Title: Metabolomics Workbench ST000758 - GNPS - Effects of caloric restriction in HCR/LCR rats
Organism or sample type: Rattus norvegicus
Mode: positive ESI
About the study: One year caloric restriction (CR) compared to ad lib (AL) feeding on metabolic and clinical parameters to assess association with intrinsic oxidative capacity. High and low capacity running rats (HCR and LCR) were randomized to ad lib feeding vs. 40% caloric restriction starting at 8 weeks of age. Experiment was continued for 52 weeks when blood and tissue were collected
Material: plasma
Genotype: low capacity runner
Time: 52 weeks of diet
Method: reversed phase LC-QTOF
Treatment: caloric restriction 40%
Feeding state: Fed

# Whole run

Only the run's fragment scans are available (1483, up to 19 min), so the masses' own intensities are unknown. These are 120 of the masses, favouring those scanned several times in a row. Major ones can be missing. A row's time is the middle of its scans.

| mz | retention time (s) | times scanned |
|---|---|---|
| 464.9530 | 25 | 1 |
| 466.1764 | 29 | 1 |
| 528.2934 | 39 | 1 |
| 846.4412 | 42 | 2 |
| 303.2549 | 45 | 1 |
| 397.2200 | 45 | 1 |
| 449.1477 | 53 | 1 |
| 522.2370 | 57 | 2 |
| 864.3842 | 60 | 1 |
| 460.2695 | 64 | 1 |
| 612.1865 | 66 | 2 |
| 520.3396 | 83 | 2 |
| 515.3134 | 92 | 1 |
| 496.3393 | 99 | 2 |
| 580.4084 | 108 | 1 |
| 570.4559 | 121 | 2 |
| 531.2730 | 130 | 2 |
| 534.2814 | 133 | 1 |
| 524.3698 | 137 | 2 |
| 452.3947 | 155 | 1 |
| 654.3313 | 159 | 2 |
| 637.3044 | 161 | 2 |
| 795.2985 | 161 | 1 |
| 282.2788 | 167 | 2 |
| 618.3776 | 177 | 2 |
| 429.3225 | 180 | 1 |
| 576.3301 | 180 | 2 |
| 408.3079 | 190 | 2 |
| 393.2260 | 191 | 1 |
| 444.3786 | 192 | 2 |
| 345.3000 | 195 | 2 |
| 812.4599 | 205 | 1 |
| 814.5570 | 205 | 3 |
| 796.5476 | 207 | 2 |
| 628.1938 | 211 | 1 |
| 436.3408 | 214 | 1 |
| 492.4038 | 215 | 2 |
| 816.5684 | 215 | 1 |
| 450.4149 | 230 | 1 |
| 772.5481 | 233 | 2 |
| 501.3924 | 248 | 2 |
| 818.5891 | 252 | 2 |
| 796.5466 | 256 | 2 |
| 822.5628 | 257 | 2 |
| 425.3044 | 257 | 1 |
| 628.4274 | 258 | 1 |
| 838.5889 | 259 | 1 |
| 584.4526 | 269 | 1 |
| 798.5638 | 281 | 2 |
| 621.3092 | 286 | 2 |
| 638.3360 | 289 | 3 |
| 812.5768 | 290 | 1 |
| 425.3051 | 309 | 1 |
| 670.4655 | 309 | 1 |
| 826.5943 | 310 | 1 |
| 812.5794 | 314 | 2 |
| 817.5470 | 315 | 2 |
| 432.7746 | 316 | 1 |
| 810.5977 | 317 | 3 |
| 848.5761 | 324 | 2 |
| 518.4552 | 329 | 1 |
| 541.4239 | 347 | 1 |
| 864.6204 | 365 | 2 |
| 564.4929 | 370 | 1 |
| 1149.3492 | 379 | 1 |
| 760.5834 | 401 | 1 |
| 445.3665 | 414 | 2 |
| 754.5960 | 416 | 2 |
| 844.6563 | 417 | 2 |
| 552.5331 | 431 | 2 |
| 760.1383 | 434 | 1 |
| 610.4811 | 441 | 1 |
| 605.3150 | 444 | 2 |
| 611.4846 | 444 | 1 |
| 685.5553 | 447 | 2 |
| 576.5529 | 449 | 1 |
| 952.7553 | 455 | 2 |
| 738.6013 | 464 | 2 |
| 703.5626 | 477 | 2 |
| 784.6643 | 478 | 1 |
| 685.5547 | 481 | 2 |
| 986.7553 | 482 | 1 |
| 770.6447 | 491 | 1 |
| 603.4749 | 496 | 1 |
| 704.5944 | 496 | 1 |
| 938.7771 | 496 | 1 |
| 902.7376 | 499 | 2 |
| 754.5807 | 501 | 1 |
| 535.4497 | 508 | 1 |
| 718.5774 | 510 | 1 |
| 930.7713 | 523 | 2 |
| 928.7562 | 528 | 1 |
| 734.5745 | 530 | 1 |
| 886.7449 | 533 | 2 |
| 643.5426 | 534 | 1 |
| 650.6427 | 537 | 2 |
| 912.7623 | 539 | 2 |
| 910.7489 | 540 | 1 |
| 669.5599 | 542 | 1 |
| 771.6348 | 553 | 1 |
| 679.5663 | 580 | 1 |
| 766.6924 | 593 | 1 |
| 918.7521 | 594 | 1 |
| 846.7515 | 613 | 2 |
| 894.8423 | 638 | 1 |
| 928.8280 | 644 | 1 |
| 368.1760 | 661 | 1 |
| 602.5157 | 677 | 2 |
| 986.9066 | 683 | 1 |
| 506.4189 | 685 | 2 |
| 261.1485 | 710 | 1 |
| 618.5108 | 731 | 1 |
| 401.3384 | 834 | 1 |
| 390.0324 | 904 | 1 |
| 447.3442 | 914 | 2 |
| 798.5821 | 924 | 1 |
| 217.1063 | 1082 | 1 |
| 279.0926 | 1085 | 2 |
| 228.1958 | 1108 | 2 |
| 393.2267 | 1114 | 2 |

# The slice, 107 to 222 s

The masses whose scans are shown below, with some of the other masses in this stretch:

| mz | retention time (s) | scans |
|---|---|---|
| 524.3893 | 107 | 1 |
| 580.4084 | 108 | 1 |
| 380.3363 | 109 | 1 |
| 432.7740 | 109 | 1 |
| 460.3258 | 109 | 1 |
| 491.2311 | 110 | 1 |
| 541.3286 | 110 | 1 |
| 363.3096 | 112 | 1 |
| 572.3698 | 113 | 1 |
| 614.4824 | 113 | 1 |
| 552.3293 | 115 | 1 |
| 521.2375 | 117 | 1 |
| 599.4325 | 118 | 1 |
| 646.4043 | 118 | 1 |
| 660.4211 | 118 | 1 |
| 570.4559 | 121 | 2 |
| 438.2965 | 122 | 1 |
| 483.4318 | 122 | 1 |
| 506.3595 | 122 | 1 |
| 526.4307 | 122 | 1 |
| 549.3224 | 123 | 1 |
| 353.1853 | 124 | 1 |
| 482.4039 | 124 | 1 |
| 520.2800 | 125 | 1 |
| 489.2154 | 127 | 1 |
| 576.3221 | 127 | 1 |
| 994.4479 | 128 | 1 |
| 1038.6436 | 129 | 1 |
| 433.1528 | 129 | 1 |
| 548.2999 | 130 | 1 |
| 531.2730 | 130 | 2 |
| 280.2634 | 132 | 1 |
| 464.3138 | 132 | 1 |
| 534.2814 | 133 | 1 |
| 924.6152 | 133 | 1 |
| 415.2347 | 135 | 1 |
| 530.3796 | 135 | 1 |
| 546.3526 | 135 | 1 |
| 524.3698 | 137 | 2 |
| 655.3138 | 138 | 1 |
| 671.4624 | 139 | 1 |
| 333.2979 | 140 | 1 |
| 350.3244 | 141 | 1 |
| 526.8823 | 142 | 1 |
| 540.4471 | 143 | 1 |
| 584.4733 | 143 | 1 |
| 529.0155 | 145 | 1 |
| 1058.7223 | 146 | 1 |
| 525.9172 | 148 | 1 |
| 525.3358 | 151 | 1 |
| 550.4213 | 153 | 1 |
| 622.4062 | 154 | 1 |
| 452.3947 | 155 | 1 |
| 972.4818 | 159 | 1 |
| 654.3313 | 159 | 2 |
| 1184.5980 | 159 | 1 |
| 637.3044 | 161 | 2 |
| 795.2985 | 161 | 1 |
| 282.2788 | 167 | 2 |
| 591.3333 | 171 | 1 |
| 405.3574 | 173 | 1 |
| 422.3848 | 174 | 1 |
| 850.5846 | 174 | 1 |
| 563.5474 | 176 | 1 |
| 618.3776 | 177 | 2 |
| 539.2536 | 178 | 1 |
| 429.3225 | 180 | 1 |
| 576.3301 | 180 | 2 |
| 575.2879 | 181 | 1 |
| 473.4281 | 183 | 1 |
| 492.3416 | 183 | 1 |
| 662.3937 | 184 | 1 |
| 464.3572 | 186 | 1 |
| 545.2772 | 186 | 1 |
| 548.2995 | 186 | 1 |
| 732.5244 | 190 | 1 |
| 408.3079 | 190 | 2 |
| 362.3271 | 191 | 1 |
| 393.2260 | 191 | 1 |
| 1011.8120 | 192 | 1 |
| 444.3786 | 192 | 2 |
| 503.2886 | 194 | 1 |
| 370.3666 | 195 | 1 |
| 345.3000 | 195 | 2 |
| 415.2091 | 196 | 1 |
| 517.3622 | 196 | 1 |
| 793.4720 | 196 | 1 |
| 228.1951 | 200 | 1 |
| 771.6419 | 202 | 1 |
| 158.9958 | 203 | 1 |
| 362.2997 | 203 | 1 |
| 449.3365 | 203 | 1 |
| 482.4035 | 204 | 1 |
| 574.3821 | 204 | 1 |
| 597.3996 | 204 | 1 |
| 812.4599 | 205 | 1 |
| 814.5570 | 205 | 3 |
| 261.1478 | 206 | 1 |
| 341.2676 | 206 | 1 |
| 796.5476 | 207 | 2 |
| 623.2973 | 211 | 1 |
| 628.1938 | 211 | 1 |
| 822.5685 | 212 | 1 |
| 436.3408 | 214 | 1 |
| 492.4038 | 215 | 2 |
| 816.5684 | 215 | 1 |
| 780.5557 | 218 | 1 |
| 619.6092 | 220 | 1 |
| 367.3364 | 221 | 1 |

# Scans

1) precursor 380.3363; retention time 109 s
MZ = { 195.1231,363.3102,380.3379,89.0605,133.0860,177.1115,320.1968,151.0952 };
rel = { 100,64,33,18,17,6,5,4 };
[M+NH4]+ of C20H42O5; probably 3,6,9,12-Tetraoxatetracosan-1-ol, CCCCCCCCCCCCOCCOCCOCCOCCO or a near isomer. Estimated probability 0.79. Class: Organooxygen compounds.
Fragment ions:
  195.1231 = C8H19O5+
  363.3102 = C20H43O5+
  380.3379 = C20H46NO5+ (precursor)

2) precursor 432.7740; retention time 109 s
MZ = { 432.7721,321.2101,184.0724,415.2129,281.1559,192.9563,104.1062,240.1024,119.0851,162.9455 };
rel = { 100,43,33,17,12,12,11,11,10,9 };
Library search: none. No confident formula. By mass alone: 119.0851 C9H11+, 104.1062 C5H14NO+. Often a marker: 104.1062 (choline); isomers are possible.

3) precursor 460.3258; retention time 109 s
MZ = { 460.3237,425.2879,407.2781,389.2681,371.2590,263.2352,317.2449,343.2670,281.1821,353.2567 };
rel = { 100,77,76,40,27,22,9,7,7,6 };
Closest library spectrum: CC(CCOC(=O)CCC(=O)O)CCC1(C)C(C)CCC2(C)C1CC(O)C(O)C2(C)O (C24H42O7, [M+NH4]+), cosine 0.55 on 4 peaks; too weak to name it. No confident formula.

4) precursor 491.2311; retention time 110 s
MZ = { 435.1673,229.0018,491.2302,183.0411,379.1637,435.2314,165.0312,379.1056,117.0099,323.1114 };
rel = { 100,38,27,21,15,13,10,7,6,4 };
Best ion formula, uncertain: C23H41O7P2+. Estimated probability 0.59.
Fragment ions:
  165.0312 = C5H10O4P+
  229.0018 = C5H11O6P2+
  379.1056 = C15H25O7P2+
  435.1673 = C19H33O7P2+
  491.2302 = C23H41O7P2+ (precursor)

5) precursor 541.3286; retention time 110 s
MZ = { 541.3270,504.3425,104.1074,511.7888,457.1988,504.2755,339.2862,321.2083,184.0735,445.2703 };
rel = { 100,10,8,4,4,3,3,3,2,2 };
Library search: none. No confident formula. By mass alone: 104.1074 C5H14NO+. Often a marker: 104.1074 (choline); isomers are possible.

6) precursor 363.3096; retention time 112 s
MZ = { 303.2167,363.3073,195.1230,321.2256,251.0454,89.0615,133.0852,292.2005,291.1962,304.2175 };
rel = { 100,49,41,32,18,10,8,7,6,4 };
Comes out with scan 1, and the two masses fit one molecule, C20H42O5, as [M+NH4]+ there and [M+H]+ here. The ion is then C20H43O5+.

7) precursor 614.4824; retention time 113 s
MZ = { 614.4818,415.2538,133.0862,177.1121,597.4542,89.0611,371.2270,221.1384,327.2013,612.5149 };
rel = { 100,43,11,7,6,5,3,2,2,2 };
Ion C31H68NO10+, likely [M+NH4]+ of C31H64O10; structure open. Estimated probability 0.85.
Fragment ions:
  133.0862 = C6H13O3+
  177.1121 = C8H17O4+
  221.1384 = C10H21O5+
  371.2270 = C16H35O9+
  415.2538 = C18H39O10+
  597.4542 = C31H65O10+
  614.4818 = C31H68NO10+ (precursor)
Possible structures for C31H64O10 [M+NH4]+ (probability):
  CCCCCCCCCCCCCOCCOCCOCCOCCOCCOCCOCCOCCOCCO: 5%
  CCCCCCCC(CCCCC)OCCOCCOCCOCCOCCOCCOCCOCCOCCO: 5%
  CCCCCCCCCCCC(C)OCCOCCOCCOCCOCCOCCOCCOCCOCCO (in silico): 3%
  not listed: 87%

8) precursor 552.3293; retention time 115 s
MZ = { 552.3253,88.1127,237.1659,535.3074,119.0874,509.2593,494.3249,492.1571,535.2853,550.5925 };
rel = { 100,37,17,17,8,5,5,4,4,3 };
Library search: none. No confident formula. Losses from the precursor: NH3 to 535.3074. By mass alone: 88.1127 C5H14N+.

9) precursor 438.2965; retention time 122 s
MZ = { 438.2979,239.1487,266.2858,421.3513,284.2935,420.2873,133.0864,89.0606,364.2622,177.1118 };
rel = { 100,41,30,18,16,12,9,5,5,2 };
Best ion formula, uncertain: C21H45NO6P+. Estimated probability 0.53.
Fragment ions:
  266.2858 = C18H36N+
  284.2935 = C18H38NO+
  364.2622 = C18H39NO4P+
  420.2873 = C21H43NO5P+
  438.2979 = C21H45NO6P+ (precursor)

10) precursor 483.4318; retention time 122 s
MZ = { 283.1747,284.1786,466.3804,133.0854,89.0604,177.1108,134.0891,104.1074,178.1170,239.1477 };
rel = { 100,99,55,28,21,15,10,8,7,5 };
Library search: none. No confident formula. By mass alone: 104.1074 C5H14NO+, 89.0604 C4H9O2+. Often a marker: 89.0604 (polyethylene glycol unit); isomers are possible.

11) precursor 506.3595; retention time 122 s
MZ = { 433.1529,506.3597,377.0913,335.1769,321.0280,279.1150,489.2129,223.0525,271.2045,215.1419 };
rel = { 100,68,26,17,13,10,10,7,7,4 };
Best ion formula, uncertain: C26H53NO6P+. Much of the strong signal is not assigned to this ion.

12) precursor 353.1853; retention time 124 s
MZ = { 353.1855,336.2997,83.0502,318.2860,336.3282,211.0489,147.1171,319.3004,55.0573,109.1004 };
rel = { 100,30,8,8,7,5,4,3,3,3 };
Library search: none. No confident formula. By mass alone: 147.1171 C11H15+, 83.0502 C5H7O+.

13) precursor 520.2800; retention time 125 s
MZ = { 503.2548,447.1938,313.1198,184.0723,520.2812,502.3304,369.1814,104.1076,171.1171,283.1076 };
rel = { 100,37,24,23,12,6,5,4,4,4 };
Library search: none. Candidate ion formulas, none certain: C30H38N3O5+, score 0.70; C25H43N3NaO5S+, score 0.15. If C30H38N3O5+: peaks explained: 503.2548 C30H35N2O5+, 447.1938 C26H27N2O5+, 369.1814 C21H25N2O4+, 313.1198 C17H17N2O4+, 104.1076 C5H14NO+. Losses from the precursor: NH3 to 503.2548.

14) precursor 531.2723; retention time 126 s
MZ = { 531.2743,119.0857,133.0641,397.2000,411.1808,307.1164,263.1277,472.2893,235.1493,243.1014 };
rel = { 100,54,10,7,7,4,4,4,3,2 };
Best ion formula, uncertain: C33H39O6+. Another ion of the same compound would help confirm this. Estimated probability 0.77.
Fragment ions:
  119.0857 = C9H11+
  133.0641 = C9H9O+
  235.1493 = C18H19+
  263.1277 = C15H19O4+
  307.1164 = C16H19O6+
  397.2000 = C24H29O5+
  411.1808 = C24H27O6+
  531.2743 = C33H39O6+ (precursor)

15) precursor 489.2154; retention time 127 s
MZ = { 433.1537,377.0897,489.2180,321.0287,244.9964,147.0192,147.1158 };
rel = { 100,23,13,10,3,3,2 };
Best ion formula, uncertain: C23H39O7P2+. Another ion of the same compound would help confirm this. Estimated probability 0.71.
Fragment ions:
  321.0287 = C11H15O7P2+
  377.0897 = C15H23O7P2+
  433.1537 = C19H31O7P2+
  489.2180 = C23H39O7P2+ (precursor)

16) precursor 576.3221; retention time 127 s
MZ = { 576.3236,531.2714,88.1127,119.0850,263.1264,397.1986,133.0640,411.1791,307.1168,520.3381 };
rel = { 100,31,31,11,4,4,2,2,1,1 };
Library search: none. Candidate ion formulas, none certain: C26H52NNaO9P+, score 0.37. By mass alone: 88.1127 C5H14N+.

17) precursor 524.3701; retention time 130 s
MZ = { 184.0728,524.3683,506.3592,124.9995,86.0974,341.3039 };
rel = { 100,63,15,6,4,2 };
[M+H]+ of LPC 18:0, C26H54NO7P; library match, given at the level the spectrum supports.
Fragment ions:
  86.0974 = C5H12N+
  184.0728 = C5H15NO4P+
  506.3592 = C26H53NO6P+
  524.3683 = C26H55NO7P+ (precursor)

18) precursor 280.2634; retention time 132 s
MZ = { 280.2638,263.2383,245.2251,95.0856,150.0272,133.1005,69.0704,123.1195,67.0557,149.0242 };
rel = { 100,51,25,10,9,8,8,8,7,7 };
Composition C18H34NO+; not identified further. Estimated probability 1.00.
Fragment ions:
  69.0704 = C5H9+
  95.0856 = C7H11+
  133.1005 = C10H13+
  245.2251 = C18H29+
  263.2383 = C18H31O+
  280.2638 = C18H34NO+ (precursor)

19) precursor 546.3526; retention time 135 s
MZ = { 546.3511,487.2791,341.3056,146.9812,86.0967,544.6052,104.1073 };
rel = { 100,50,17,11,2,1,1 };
Comes out with scan 17, and the two masses fit one molecule, C26H54NO7P, as [M+H]+ there and [M+Na]+ here. Likely the lipid LPC 18:0 (C26H54NO7P, [M+Na]+). Estimated probability 0.74.
Fragment ions:
  146.9812 = C2H5NaO4P+
  341.3056 = C21H41O3+
  487.2791 = C23H45NaO7P+
  546.3511 = C26H54NNaO7P+ (precursor)

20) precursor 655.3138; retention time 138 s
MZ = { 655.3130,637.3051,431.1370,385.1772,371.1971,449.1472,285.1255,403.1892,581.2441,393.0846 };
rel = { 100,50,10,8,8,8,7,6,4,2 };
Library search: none. Candidate ion formulas, none certain: C40H44N2NaO5+, score 0.85. If right, neutral C40H44N2O5, [M+Na]+. If C40H44N2NaO5+: fragment formulas: 637.3051 C40H42N2NaO4+, 581.2441 C36H34N2NaO4+, 449.1472 C26H22N2NaO4+, 393.0846 C22H14N2NaO4+. Losses from the precursor: H2O to 637.3051.

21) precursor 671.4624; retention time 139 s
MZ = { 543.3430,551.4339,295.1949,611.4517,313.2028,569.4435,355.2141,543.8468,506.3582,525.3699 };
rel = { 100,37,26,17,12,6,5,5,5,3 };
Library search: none. Candidate ion formulas, none certain: C39H63N2O7+, score 0.31.

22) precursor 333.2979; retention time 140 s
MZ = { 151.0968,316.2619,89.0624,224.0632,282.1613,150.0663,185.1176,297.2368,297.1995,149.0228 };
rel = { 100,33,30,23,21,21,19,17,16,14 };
Best ion formula, uncertain: C19H41O4+. A better scan would help confirm this.

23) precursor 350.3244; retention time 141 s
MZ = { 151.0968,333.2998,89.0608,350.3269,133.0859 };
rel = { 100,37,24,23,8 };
[M+NH4]+ of C19H40O4; a weak lead is 2-[2-(2-tridecoxyethoxy)ethoxy]ethanol, CCCCCCCCCCCCCOCCOCCOCCO or something close to it. Estimated probability 0.51. Class: Organooxygen compounds.
Fragment ions:
  151.0968 = C6H15O4+
  333.2998 = C19H41O4+
  350.3269 = C19H44NO4+ (precursor)

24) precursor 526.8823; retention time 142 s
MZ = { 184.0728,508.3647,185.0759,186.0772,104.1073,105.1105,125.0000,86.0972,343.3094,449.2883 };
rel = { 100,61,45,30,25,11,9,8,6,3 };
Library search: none. No confident formula. By mass alone: 104.1073 C5H14NO+, 86.0972 C5H12N+. Often a marker: 104.1073 (choline); isomers are possible.

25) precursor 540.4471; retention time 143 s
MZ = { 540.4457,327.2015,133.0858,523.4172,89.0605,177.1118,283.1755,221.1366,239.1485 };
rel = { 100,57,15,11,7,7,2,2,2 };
Ion C28H62NO8+, likely [M+NH4]+ of C28H58O8; structure open. Estimated probability 0.87.
Fragment ions:
  327.2015 = C14H31O8+
  540.4457 = C28H62NO8+ (precursor)
Possible structures for C28H58O8 [M+NH4]+ (probability):
  CCCCCCCCCCCCCCOCCOCCOCCOCCOCCOCCOCCO: 26%
  CCCCCCCCCCCCC(C)OCCOCCOCCOCCOCCOCCOCCO (in silico): 6%
  not listed: 68%

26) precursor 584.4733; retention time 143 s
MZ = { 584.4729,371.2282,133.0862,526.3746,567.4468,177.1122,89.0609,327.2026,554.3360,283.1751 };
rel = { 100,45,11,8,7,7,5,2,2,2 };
[M+NH4]+ of C30H62O9; a weak lead is CCCCCCCCCCCCCCOCCOCCOCCOCCOCCOCCOCCOCCO or something close to it. Estimated probability 0.51. Class: Organooxygen compounds.
Fragment ions:
  89.0609 = C4H9O2+
  133.0862 = C6H13O3+
  177.1122 = C8H17O4+
  327.2026 = C14H31O8+
  371.2282 = C16H35O9+
  567.4468 = C30H63O9+
  584.4729 = C30H66NO9+ (precursor)
Possible structures for C30H62O9 [M+NH4]+ (probability):
  CCCCCCCCCCCCCCOCCOCCOCCOCCOCCOCCOCCOCCO: 39%
  CCCCCCCCCCCCC(C)OCCOCCOCCOCCOCCOCCOCCOCCO (in silico): 5%
  not listed: 56%

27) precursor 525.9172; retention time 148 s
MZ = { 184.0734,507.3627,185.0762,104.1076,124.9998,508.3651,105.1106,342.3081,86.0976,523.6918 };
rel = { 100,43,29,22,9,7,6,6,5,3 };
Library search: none. No confident formula. By mass alone: 104.1076 C5H14NO+, 86.0976 C5H12N+. Often a marker: 104.1076 (choline); isomers are possible.

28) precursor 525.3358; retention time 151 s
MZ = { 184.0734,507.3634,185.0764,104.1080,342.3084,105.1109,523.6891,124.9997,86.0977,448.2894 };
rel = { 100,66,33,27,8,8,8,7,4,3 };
Best ion formula, uncertain: C25H51NO8P+. The selected precursor is its M+1 isotope peak. Estimated probability 0.72.

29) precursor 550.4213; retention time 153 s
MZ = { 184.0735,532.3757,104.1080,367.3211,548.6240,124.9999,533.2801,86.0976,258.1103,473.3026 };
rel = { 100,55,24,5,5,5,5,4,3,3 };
Tentatively the lipid LPC O-21:1 (C29H60NO6P, [M+H]+). Estimated probability 0.52.
Fragment ions:
  86.0976 = C5H12N+
  104.1080 = C5H14NO+
  124.9999 = C2H6O4P+
  184.0735 = C5H15NO4P+
  367.3211 = C23H43O3+

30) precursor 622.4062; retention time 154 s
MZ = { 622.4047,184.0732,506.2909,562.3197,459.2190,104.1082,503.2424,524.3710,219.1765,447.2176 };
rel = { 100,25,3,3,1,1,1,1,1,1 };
Ion C31H61NO9P+, likely [M+H]+ of C31H60NO9P; structure open. Estimated probability 0.75.
Fragment ions:
  104.1082 = C5H14NO+
  184.0732 = C5H15NO4P+
  506.2909 = C24H45NO8P+
  524.3710 = C26H55NO7P+
  622.4047 = C31H61NO9P+ (precursor)

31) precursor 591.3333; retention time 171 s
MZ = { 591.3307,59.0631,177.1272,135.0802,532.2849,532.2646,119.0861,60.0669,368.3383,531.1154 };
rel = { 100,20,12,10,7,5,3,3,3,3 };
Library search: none. No confident formula. Losses from the precursor: C3H9N to 532.2646. By mass alone: 119.0861 C9H11+.

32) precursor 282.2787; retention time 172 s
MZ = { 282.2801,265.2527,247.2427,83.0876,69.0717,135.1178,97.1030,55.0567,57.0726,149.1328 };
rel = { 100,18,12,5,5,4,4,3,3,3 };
Composition C18H36NO+; not identified further. Estimated probability 1.00. Class: Fatty Acyls.
Fragment ions:
  135.1178 = C10H15+
  149.1328 = C11H17+
  247.2427 = C18H31+
  265.2527 = C18H33O+
  282.2801 = C18H36NO+ (precursor)

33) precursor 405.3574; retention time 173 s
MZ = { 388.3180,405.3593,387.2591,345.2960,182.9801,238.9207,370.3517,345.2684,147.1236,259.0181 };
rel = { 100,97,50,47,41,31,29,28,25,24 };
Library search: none. No confident formula. By mass alone: 147.1236 C5H15N4O+.

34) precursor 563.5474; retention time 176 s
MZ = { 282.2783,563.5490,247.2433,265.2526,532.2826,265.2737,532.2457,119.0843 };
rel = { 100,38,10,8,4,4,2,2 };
Composition C36H71N2O2+; not identified further. Estimated probability 1.00. Class: Fatty Acyls.
Fragment ions:
  247.2433 = C18H31+
  265.2526 = C18H33O+
  282.2783 = C18H36NO+
  563.5490 = C36H71N2O2+ (precursor)

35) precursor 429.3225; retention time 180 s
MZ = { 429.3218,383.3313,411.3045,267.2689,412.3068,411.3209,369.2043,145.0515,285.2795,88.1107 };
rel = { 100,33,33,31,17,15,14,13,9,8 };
Best ion formula, uncertain: C24H45O6+. A better scan would help confirm this.

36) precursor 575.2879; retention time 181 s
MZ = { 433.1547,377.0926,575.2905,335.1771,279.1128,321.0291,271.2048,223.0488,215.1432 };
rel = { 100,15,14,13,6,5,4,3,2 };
Formula C35H37F3N2O2 ([M+H]+), rings plus double bonds: 17. No structure assigned.
Fragment ions:
  271.2048 = C19H27O+
  335.1771 = C21H23N2O2+
  377.0926 = C22H12F3N2O+
  433.1547 = C26H20F3N2O+
  575.2905 = C35H38F3N2O2+ (precursor)

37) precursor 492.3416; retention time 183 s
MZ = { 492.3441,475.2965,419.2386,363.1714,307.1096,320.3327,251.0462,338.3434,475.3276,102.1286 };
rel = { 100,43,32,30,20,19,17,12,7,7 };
Composition C25H51NO6P+; not identified further.

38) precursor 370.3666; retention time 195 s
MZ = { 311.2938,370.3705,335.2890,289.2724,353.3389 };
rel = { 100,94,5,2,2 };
Composition C23H48NO2+; not identified further. Estimated probability 1.00.
Fragment ions:
  311.2938 = C20H39O2+
  370.3705 = C23H48NO2+ (precursor)

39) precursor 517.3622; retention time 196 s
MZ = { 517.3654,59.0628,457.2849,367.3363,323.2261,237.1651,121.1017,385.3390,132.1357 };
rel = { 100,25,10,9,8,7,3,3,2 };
Composition C30H49N2O5+; not identified further. Another ion of the same compound would help confirm this. Estimated probability 0.94.
Fragment ions:
  121.1017 = C9H13+
  237.1651 = C18H21+
  323.2261 = C22H29NO+•
  367.3363 = C27H43+
  457.2849 = C27H39NO5+•
  517.3654 = C30H49N2O5+ (precursor)

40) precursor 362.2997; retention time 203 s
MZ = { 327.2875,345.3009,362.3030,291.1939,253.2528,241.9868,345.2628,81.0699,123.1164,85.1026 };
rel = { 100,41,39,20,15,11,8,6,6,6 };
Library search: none. Candidate ion formulas, none certain: C18H40N3O4+, score 0.67. If C18H40N3O4+: fragment formulas: 253.2528 C17H33O+, 123.1164 C9H15+, 81.0699 C6H9+.

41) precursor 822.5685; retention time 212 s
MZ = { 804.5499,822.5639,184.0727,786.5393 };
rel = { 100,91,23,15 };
Likely the lipid PC 38:6;O (C46H80NO9P, [M+H]+). Estimated probability 0.82.
Fragment ions:
  184.0727 = C5H15NO4P+
  786.5393 = C46H77NO7P+
  804.5499 = C46H79NO8P+
  822.5639 = C46H81NO9P+ (precursor)

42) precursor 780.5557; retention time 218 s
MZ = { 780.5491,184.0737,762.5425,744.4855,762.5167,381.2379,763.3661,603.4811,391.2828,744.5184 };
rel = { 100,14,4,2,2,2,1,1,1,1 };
Fragments are those of a phosphatidylcholine. Mass fits PC 36:5, C44H78NO8P, as [M+H]+.
Fragment ions:
  184.0737 = C5H15NO4P+
  391.2828 = C24H39O4+
  762.5167 = C44H75O8P+•
  762.5425 = C44H77NO7P+
  780.5491 = C44H79NO8P+ (precursor)

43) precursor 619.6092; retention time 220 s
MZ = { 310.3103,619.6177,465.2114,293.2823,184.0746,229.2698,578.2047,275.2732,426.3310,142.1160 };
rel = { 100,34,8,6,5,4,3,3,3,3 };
Possibly a dimer of the ion at 310.3103. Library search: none. Candidate ion formulas, none certain: C40H79N2O2+, score 0.13.

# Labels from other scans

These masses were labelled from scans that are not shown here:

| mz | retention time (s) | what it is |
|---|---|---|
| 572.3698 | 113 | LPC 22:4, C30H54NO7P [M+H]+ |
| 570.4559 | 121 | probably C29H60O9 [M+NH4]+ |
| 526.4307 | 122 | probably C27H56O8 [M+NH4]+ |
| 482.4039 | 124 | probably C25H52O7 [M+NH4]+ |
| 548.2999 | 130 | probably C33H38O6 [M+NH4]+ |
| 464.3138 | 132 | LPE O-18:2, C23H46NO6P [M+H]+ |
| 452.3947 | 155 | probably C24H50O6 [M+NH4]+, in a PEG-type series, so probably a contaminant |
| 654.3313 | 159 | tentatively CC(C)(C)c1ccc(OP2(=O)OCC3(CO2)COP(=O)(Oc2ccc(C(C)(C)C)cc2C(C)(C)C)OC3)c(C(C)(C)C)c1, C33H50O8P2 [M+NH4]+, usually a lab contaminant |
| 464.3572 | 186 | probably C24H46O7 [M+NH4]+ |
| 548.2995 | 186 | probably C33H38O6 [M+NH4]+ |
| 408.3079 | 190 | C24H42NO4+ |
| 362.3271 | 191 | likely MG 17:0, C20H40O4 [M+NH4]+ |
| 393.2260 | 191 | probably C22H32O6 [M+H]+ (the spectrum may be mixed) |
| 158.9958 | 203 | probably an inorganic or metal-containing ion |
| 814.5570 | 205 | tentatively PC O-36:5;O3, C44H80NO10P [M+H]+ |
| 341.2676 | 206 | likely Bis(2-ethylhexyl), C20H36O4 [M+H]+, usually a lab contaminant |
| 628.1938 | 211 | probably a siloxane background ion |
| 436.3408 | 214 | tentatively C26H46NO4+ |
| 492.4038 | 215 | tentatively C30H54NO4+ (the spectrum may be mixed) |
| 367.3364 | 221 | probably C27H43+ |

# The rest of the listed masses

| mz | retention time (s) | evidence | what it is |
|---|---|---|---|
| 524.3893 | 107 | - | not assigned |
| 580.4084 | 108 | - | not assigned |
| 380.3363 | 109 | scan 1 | likely 3,6,9,12-Tetraoxatetracosan-1-ol or an isomer, C20H42O5 [M+NH4]+, usually a lab contaminant |
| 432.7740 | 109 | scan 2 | not assigned |
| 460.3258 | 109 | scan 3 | not assigned |
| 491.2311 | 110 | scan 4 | tentatively C23H41O7P2+ |
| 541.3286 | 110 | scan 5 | not assigned |
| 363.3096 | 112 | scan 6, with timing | probably [M+H]+ of the molecule that gives 380.3363 (likely 3,6,9,12-Tetraoxatetracosan-1-ol or an isomer), usually a lab contaminant |
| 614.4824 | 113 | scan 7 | probably C31H64O10 [M+NH4]+ |
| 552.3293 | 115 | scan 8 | not assigned |
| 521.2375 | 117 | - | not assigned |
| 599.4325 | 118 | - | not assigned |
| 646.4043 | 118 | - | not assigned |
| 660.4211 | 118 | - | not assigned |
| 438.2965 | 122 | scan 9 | tentatively C21H45NO6P+ |
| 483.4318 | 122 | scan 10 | not assigned |
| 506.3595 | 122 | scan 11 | tentatively C26H53NO6P+ (the spectrum may be mixed) |
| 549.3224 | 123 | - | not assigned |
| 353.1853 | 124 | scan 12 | not assigned |
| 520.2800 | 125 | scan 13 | not assigned |
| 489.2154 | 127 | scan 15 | tentatively C23H39O7P2+ |
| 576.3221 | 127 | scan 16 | not assigned |
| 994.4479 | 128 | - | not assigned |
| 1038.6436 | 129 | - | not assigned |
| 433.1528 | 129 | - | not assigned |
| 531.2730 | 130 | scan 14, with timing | probably [M+H]+ of the molecule that gives 548.2999 (C33H38O6) |
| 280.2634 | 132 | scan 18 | C18H34NO+ |
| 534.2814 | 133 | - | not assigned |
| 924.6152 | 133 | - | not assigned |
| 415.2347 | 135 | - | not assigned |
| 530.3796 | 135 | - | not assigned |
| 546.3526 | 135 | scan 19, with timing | probably [M+Na]+ of the molecule that gives 524.3698 (putatively LPC 18:0) |
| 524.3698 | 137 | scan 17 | putatively LPC 18:0, C26H54NO7P [M+H]+ |
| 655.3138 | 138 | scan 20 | not assigned |
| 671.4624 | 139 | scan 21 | not assigned |
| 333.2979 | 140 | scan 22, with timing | probably [M+H]+ of the molecule that gives 350.3244 (tentatively 2-[2-(2-tridecoxyethoxy)ethoxy]ethanol or an isomer), usually a lab contaminant |
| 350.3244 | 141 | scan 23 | tentatively 2-[2-(2-tridecoxyethoxy)ethoxy]ethanol or an isomer, C19H40O4 [M+NH4]+, usually a lab contaminant |
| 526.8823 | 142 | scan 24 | not assigned |
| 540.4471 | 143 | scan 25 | probably C28H58O8 [M+NH4]+, in a PEG-type series, so probably a contaminant |
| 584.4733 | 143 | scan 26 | tentatively CCCCCCCCCCCCCCOCCOCCOCCOCCOCCOCCOCCOCCO or an isomer, C30H62O9 [M+NH4]+, usually a lab contaminant |
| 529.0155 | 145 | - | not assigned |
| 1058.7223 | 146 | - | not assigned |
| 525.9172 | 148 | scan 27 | not assigned |
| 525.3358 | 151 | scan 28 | perhaps an isotope peak of C25H51NO8P+ |
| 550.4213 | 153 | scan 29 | tentatively LPC O-21:1, C29H60NO6P [M+H]+ |
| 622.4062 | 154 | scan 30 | probably C31H60NO9P [M+H]+ |
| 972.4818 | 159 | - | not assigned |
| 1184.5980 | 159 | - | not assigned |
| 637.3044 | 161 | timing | probably [M+H]+ of the molecule that gives 654.3313 (C33H50O8P2), usually a lab contaminant |
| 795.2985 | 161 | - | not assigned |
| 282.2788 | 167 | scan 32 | C18H36NO+ |
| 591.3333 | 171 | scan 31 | not assigned |
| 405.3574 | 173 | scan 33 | not assigned |
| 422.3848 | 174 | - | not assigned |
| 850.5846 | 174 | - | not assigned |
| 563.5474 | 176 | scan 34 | C36H71N2O2+ |
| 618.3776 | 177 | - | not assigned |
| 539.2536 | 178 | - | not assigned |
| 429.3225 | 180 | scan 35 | tentatively C24H45O6+ |
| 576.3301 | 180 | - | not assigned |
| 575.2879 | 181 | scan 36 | probably C35H37F3N2O2 [M+H]+ |
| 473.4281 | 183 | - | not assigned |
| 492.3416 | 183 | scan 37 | probably C25H51NO6P+ |
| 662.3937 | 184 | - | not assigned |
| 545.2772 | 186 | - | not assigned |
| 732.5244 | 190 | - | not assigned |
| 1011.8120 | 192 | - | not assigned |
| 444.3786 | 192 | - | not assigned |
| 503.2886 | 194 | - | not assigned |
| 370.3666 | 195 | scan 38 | C23H48NO2+ |
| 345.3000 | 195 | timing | probably [M+H]+ of the molecule that gives 362.3271 (likely MG 17:0) |
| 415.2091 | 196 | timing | probably [M+Na]+ of the molecule that gives 393.2260 (C22H32O6) |
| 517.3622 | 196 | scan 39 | probably C30H49N2O5+ |
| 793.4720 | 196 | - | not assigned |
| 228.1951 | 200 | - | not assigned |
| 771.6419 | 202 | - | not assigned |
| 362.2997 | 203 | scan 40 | not assigned |
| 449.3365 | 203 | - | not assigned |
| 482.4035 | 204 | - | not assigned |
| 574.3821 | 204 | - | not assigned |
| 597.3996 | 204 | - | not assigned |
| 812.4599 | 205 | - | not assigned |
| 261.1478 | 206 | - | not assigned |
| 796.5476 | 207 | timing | probably [M+H-H2O]+ of the molecule that gives 814.5570 (tentatively PC O-36:5;O3) |
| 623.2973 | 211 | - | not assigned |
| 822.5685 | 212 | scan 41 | likely PC 38:6;O, C46H80NO9P [M+H]+ |
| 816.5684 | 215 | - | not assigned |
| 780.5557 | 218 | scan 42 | PC 36:5, C44H78NO8P [M+H]+ |
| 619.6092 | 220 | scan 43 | not assigned |

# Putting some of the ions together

- At 109 s, 2 masses probably come from one molecule, likely 3,6,9,12-Tetraoxatetracosan-1-ol or an isomer (C20H42O5), usually a lab contaminant: 380.3363 [M+NH4]+ and 363.3096 [M+H]+.
- At 130 s, 2 masses probably come from one molecule, C33H38O6: 548.2999 [M+NH4]+ and 531.2730 [M+H]+.
- At 137 s, 2 masses probably come from one molecule, putatively LPC 18:0 (C26H54NO7P): 524.3698 [M+H]+ and 546.3526 [M+Na]+.
- At 141 s, 2 masses probably come from one molecule, tentatively 2-[2-(2-tridecoxyethoxy)ethoxy]ethanol or an isomer (C19H40O4), usually a lab contaminant: 350.3244 [M+NH4]+ and 333.2979 [M+H]+.
- At 159 s, 2 masses probably come from one molecule, tentatively CC(C)(C)c1ccc(OP2(=O)OCC3(CO2)COP(=O)(Oc2ccc(C(C)(C)C)cc2C(C)(C)C)OC3)c(C(C)(C)C)c1 (C33H50O8P2), usually a lab contaminant: 654.3313 [M+NH4]+ and 637.3044 [M+H]+.
- At 191 s, 2 masses probably come from one molecule, likely MG 17:0 (C20H40O4): 362.3271 [M+NH4]+ and 345.3000 [M+H]+.
- At 191 s, 2 masses probably come from one molecule, C22H32O6: 393.2260 [M+H]+ and 415.2091 [M+Na]+.
- At 205 s, 2 masses probably come from one molecule, tentatively PC O-36:5;O3 (C44H80NO10P): 814.5570 [M+H]+ and 796.5476 [M+H-H2O]+.